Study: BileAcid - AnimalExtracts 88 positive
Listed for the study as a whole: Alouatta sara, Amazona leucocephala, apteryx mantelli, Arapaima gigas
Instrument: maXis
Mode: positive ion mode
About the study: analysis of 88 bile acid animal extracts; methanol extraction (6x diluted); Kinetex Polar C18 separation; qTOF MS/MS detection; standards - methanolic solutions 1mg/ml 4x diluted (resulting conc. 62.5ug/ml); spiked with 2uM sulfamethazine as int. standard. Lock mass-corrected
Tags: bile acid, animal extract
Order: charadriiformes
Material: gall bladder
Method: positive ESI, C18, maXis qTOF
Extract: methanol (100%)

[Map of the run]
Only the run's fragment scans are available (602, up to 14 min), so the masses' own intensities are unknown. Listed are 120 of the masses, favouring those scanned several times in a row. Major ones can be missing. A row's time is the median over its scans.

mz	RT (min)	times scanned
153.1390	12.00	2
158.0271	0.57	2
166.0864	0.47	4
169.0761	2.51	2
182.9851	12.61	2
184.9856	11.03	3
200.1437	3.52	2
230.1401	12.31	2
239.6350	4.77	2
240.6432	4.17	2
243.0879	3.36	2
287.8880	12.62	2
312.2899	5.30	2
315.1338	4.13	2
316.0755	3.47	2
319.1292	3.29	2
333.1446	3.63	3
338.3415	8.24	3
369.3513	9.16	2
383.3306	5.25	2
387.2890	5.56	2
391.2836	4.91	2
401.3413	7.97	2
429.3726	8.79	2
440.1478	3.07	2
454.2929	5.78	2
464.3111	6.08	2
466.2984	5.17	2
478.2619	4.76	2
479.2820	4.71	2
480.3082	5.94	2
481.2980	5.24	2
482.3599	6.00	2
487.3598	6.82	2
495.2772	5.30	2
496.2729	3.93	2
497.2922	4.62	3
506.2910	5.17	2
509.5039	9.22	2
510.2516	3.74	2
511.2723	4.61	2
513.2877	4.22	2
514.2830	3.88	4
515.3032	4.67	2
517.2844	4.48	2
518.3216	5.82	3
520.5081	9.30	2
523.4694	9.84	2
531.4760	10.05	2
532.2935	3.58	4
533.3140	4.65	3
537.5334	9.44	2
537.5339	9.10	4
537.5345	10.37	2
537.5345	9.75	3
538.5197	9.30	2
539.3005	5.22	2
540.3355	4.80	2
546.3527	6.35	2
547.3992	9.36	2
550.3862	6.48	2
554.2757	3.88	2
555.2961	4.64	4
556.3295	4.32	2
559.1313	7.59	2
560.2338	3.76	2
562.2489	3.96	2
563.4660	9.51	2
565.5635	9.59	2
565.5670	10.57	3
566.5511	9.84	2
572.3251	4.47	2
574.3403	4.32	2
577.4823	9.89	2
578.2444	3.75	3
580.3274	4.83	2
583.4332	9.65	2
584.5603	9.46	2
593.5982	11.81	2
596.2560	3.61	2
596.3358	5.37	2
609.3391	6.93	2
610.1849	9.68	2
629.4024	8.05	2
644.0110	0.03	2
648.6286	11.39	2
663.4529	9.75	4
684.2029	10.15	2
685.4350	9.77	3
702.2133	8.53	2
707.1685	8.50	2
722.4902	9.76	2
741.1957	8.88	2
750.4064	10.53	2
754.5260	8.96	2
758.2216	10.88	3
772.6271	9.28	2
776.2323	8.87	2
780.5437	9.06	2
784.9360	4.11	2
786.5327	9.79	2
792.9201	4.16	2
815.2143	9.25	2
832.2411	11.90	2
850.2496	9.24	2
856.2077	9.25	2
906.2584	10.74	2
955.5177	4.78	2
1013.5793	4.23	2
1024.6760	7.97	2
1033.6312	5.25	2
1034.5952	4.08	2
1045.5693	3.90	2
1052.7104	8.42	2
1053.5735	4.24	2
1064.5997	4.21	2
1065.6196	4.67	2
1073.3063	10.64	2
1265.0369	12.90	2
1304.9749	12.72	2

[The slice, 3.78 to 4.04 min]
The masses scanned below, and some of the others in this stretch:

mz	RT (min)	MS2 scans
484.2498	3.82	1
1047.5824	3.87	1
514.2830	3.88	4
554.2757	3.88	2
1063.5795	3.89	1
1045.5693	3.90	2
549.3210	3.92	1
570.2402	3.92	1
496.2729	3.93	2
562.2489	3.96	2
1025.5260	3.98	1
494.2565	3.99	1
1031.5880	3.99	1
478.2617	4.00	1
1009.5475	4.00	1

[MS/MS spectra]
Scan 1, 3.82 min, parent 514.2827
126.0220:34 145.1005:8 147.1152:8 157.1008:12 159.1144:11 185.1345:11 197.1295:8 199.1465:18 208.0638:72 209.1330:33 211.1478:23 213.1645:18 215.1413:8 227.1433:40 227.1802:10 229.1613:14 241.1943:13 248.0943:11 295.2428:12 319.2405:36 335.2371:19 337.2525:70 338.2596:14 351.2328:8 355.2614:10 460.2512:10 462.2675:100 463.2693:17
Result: Peaks explained: 337.2525 C24H33O+, 227.1433 C16H19O+, 211.1478 C16H19+, 209.1330 C16H17+, 208.0638 C7H14NO4S+, 126.0220 C2H8NO3S+. Composition C26H44NO7S+; not identified further.

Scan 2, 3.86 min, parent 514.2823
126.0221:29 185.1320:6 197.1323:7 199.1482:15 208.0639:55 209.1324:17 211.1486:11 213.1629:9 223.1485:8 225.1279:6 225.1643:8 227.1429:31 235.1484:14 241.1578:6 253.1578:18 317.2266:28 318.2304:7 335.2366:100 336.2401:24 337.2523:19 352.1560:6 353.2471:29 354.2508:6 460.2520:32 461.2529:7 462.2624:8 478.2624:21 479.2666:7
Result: Fragments: 460.2520 C26H38NO4S+, 353.2471 C24H33O2+, 335.2366 C24H31O+, 227.1429 C16H19O+, 208.0639 C7H14NO4S+, 126.0221 C2H8NO3S+. Composition C26H44NO7S+; not identified further. Likely class: Steroids and steroid derivatives.

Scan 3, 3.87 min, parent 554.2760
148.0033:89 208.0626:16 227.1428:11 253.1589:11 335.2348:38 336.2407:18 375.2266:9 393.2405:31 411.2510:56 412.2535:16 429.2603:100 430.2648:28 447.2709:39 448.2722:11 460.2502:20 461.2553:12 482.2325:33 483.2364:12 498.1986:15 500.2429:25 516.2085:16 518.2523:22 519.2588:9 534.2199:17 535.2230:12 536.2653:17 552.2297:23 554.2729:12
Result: Assigned ions: 447.2709 C24H40NaO6+, 429.2603 C24H38NaO5+. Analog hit: a known compound | CC(CCC(=O)NCCS(=O)(=O)O)C1C(O)CC2C3C(O)CC4CC(O)CCC4(C)C3CCC21C | [M+Na]+ | delta +15.9949 | +O. That gives C26H45NO8S ([M+Na]+). Treat the relationship as a lead only.

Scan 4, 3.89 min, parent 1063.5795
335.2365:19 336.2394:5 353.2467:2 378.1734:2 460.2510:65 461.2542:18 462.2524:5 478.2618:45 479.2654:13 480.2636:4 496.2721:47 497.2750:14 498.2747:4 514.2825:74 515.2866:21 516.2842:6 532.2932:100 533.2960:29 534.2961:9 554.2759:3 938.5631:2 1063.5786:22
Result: Appears at about the same time as scan 3, and the two masses fit one molecule, C26H45NO8S, as [M+Na]+ there and [2M+H]+ here. The ion is then C52H91N2O16S2+.

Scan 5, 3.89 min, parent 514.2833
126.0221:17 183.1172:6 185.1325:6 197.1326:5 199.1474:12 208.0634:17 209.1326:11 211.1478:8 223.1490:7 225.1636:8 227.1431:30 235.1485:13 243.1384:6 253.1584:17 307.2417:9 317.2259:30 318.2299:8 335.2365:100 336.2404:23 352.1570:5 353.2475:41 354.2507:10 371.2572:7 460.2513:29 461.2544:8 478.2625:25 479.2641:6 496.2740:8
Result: Appears at about the same time as scan 3, and the two masses fit one molecule, C26H45NO8S, as [M+Na]+ there and [M+H-H2O]+ here. So this ion is probably C26H44NO7S+.

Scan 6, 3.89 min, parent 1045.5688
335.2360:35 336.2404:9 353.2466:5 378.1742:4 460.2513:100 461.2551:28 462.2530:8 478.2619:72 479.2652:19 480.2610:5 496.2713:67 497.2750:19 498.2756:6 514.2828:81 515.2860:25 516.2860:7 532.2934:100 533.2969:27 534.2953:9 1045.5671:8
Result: Tentative composition C52H89N2O15S2+. Another ion of the same compound would help confirm this.

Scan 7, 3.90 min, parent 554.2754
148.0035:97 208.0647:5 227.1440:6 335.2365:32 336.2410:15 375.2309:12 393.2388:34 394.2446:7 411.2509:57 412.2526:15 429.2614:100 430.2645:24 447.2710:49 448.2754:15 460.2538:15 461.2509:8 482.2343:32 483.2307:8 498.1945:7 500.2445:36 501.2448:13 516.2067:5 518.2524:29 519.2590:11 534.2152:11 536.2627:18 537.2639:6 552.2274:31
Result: Fragment formulas: 447.2710 C24H40NaO6+, 429.2614 C24H38NaO5+, 335.2365 C24H31O+. Likely formula C26H45NO8S ([M+Na]+, ion C26H45NNaO8S+).

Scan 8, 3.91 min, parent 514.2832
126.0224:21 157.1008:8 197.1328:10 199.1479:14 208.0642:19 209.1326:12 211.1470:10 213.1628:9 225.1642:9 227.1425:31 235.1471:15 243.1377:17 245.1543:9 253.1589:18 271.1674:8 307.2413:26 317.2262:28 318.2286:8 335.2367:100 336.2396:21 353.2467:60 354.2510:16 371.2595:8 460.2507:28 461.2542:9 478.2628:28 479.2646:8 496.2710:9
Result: Comes out with scan 3, and together they fit one molecule, C26H45NO8S, as [M+Na]+ there and [M+H-H2O]+ here. That would make the ion C26H44NO7S+.

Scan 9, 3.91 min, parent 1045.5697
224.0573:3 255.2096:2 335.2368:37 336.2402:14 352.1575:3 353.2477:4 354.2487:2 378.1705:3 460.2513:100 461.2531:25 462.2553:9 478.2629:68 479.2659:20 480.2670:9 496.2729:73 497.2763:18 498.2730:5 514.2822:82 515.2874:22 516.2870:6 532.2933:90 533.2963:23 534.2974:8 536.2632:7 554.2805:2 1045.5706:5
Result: Tentative composition C52H89N2O15S2+. Another ion of the same compound would help confirm this.

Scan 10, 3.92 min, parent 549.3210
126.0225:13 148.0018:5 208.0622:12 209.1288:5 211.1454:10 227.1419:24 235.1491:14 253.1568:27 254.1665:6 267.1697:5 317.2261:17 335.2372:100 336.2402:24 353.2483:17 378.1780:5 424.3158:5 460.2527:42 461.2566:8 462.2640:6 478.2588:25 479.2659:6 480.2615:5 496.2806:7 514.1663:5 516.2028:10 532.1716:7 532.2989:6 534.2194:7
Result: Comes out with scan 3, and the two masses fit one molecule, C26H45NO8S, as [M+Na]+ there and [M+NH4]+ here. So this ion is probably C26H49N2O8S+.

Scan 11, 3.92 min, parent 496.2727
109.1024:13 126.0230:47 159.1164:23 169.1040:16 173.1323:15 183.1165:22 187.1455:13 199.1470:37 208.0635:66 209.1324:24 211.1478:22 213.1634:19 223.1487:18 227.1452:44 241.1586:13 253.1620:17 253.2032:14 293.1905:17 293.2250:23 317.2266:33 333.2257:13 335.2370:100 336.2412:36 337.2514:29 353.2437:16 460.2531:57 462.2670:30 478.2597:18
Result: Comes out with scan 3, and the two masses fit one molecule, C26H45NO8S, as [M+Na]+ there and [M+H-2H2O]+ here. The ion is then C26H42NO6S+.

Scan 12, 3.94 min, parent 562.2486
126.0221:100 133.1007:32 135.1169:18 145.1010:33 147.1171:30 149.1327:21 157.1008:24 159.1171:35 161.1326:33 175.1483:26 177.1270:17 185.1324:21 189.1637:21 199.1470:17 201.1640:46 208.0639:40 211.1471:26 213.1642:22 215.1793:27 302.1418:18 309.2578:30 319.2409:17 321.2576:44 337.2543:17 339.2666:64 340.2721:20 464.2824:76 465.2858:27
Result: Fragment formulas: 464.2824 C26H42NO4S+, 321.2576 C24H33+, 208.0639 C7H14NO4S+, 201.1640 C15H21+, 159.1171 C12H15+, 126.0221 C2H8NO3S+. Likely formula C26H45NO9S2 ([M+H-H2O]+, ion C26H44NO8S2+).

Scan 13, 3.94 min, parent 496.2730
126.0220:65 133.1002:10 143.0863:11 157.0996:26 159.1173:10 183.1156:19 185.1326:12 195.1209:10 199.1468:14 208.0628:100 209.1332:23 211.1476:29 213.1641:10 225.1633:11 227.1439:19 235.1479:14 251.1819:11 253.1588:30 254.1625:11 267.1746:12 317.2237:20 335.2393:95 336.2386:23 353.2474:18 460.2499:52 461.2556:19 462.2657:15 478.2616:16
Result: Elutes with scan 3, and together they fit one molecule, C26H45NO8S, as [M+Na]+ there and [M+H-2H2O]+ here. So this ion is probably C26H42NO6S+.

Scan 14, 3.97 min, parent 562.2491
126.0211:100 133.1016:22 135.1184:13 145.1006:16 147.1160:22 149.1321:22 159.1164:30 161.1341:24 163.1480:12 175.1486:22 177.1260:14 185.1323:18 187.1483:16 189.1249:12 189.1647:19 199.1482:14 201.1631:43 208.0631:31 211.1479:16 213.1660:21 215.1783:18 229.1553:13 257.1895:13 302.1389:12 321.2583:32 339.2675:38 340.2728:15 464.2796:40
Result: Peaks explained: 339.2675 C24H35O+, 321.2583 C24H33+, 208.0631 C7H14NO4S+, 201.1631 C15H21+, 159.1164 C12H15+, 126.0211 C2H8NO3S+. Likely formula C26H45NO9S2 ([M+H-H2O]+, ion C26H44NO8S2+).

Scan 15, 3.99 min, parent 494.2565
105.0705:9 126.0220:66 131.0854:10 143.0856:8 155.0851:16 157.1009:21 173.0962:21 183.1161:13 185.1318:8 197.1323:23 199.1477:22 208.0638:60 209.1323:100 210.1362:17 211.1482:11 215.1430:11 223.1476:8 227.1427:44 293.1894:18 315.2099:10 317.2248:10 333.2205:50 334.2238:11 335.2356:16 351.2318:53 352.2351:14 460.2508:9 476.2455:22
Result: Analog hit: taurohyocholic acid | CC(CCC(=O)NCCS(=O)(=O)O)C1CCC2C3C(O)C(O)C4CC(O)CCC4(C)C3CCC12C | [M+H-H2O]+ | delta -4.0313 | -H4. Ion formula C26H40NO6S+. The scaffold is a hypothesis.

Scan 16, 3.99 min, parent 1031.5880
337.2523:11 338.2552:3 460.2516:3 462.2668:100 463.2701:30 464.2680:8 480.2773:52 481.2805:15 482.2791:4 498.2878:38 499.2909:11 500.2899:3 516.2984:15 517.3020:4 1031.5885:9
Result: Fragment formulas: 498.2878 C26H44NO6S+, 480.2773 C26H42NO5S+, 462.2668 C26H40NO4S+. Composition C52H91N2O14S2+; not identified further.

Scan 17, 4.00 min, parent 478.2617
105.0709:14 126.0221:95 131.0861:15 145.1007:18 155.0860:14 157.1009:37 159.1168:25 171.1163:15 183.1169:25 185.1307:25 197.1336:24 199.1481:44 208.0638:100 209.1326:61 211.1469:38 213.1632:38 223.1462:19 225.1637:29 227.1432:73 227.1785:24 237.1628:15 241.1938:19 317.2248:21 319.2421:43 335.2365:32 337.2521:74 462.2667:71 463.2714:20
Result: Assigned ions: 337.2521 C24H33O+, 208.0638 C7H14NO4S+, 126.0221 C2H8NO3S+. Tentative composition C26H40NO5S+.

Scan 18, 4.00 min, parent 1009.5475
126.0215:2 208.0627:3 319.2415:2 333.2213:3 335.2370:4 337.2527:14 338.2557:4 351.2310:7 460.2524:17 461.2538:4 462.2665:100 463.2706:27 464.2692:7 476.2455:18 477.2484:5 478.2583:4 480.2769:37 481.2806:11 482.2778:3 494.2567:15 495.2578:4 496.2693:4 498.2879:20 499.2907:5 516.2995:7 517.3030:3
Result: Tentative composition C52H85N2O13S2+. Another ion of the same compound would help confirm this.

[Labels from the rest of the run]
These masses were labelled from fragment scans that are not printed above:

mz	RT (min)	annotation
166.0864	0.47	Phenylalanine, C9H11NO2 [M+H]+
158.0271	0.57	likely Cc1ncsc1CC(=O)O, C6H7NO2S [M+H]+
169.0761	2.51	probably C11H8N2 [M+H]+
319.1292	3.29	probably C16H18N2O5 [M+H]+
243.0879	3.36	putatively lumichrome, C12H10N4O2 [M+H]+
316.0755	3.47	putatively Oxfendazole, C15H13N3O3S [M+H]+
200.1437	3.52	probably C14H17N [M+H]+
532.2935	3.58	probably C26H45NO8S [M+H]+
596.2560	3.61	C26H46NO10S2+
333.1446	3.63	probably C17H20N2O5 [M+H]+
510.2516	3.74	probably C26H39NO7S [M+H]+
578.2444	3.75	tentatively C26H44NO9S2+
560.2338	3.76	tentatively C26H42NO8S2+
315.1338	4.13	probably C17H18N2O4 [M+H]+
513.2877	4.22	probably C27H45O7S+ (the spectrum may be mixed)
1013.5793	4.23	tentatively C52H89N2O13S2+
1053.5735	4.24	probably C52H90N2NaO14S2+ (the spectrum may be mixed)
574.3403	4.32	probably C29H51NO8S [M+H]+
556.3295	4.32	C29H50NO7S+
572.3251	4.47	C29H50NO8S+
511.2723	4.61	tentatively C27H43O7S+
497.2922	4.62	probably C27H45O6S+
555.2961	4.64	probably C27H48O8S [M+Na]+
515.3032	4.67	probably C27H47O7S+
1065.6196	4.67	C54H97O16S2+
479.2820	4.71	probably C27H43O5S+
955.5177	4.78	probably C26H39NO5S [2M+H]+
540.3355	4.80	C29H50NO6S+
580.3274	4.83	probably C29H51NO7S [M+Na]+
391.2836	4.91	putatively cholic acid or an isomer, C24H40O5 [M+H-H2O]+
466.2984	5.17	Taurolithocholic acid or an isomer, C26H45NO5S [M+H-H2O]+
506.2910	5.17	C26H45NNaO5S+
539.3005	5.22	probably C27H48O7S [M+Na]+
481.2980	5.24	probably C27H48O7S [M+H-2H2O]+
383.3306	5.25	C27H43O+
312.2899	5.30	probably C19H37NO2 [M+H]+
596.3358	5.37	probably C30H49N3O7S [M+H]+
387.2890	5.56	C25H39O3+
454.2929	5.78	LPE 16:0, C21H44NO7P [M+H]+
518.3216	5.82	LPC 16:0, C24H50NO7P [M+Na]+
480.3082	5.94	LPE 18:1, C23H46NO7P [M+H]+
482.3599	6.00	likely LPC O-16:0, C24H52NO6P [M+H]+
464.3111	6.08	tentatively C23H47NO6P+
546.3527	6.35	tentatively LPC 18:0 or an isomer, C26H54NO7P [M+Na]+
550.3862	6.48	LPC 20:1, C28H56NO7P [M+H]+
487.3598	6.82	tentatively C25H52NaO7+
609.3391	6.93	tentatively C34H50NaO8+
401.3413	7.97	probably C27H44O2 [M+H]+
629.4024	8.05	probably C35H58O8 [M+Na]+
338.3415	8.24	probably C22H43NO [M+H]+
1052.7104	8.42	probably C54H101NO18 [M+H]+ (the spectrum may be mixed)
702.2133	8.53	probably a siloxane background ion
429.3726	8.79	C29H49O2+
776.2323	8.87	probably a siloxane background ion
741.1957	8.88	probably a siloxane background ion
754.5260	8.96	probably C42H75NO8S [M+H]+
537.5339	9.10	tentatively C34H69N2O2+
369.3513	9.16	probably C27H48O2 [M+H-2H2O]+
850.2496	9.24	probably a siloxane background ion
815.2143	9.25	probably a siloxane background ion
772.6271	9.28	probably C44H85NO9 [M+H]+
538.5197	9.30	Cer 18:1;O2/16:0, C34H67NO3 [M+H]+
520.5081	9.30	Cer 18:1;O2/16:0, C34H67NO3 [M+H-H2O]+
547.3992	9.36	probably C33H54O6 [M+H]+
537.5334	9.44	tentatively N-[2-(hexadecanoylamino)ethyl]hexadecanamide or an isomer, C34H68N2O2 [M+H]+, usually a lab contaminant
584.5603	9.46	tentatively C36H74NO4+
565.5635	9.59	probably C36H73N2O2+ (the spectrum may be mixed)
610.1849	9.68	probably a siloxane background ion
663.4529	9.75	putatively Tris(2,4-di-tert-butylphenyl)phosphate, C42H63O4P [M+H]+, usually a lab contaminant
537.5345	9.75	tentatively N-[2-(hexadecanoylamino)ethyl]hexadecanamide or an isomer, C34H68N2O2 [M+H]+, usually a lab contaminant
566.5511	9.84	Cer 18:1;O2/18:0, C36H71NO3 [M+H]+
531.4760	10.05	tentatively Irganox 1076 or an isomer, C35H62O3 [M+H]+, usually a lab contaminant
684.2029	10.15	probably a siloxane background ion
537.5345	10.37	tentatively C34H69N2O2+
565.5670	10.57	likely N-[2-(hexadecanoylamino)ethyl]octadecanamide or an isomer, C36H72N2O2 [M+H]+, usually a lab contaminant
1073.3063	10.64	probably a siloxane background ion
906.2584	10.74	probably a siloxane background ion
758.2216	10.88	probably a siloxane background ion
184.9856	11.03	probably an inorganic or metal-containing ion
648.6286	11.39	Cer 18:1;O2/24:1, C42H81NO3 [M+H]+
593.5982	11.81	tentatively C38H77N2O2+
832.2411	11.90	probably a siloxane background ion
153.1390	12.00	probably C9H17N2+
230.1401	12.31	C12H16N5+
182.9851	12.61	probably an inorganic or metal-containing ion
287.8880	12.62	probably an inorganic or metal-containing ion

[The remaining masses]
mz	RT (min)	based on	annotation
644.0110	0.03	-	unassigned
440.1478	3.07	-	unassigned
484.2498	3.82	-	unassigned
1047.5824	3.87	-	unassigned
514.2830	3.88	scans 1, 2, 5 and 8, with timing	probably [M+H-H2O]+ of the molecule that gives 554.2757 (C26H45NO8S)
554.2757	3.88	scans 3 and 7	probably C26H45NO8S [M+Na]+
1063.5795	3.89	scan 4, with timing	probably [2M+H]+ of the molecule that gives 554.2757 (C26H45NO8S)
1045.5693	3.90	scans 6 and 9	tentatively C52H89N2O15S2+
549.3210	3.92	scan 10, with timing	probably [M+NH4]+ of the molecule that gives 554.2757 (C26H45NO8S)
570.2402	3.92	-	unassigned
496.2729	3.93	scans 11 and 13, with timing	probably [M+H-2H2O]+ of the molecule that gives 554.2757 (C26H45NO8S)
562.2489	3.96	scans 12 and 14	probably C26H45NO9S2 [M+H-H2O]+
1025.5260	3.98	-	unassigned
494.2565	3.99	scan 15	C26H40NO6S+
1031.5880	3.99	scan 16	C52H91N2O14S2+
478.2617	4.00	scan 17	tentatively C26H40NO5S+
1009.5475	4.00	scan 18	tentatively C52H85N2O13S2+
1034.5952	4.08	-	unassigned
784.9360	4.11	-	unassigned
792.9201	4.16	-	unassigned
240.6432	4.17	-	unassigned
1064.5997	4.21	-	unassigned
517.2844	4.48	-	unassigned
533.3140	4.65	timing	probably [M+H]+ of the molecule that gives 555.2961 (C27H48O8S)
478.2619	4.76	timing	probably [M+H]+ of the molecule that gives 955.5177 (C26H39NO5S)
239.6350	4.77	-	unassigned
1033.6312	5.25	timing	probably [2M+H]+ of the molecule that gives 539.3005 (C27H48O7S)
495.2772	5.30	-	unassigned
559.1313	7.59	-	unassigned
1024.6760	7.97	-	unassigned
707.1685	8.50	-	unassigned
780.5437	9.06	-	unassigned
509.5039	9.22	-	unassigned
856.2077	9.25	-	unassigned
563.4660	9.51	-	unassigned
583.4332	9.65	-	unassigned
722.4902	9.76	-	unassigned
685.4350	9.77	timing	probably [M+Na]+ of the molecule that gives 663.4529 (putatively Tris(2,4-di-tert-butylphenyl)phosphate), usually a lab contaminant
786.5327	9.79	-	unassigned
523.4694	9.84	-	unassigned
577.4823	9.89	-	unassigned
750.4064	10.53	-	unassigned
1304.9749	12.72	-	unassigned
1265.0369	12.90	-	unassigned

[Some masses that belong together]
- At 3.88 min, 5 masses probably come from one molecule, C26H45NO8S: 554.2757 [M+Na]+, 549.3210 [M+NH4]+, 514.2830 [M+H-H2O]+, 496.2729 [M+H-2H2O]+ and 1063.5795 [2M+H]+.
- At 4.64 min, 2 masses probably come from one molecule, C27H48O8S: 555.2961 [M+Na]+ and 533.3140 [M+H]+.
- At 4.78 min, 2 masses probably come from one molecule, C26H39NO5S: 955.5177 [2M+H]+ and 478.2619 [M+H]+.
- At 5.22 min, 2 masses probably come from one molecule, C27H48O7S: 539.3005 [M+Na]+ and 1033.6312 [2M+H]+.
- At 9.75 min, 2 masses probably come from one molecule, putatively Tris(2,4-di-tert-butylphenyl)phosphate (C42H63O4P), usually a lab contaminant: 663.4529 [M+H]+ and 685.4350 [M+Na]+.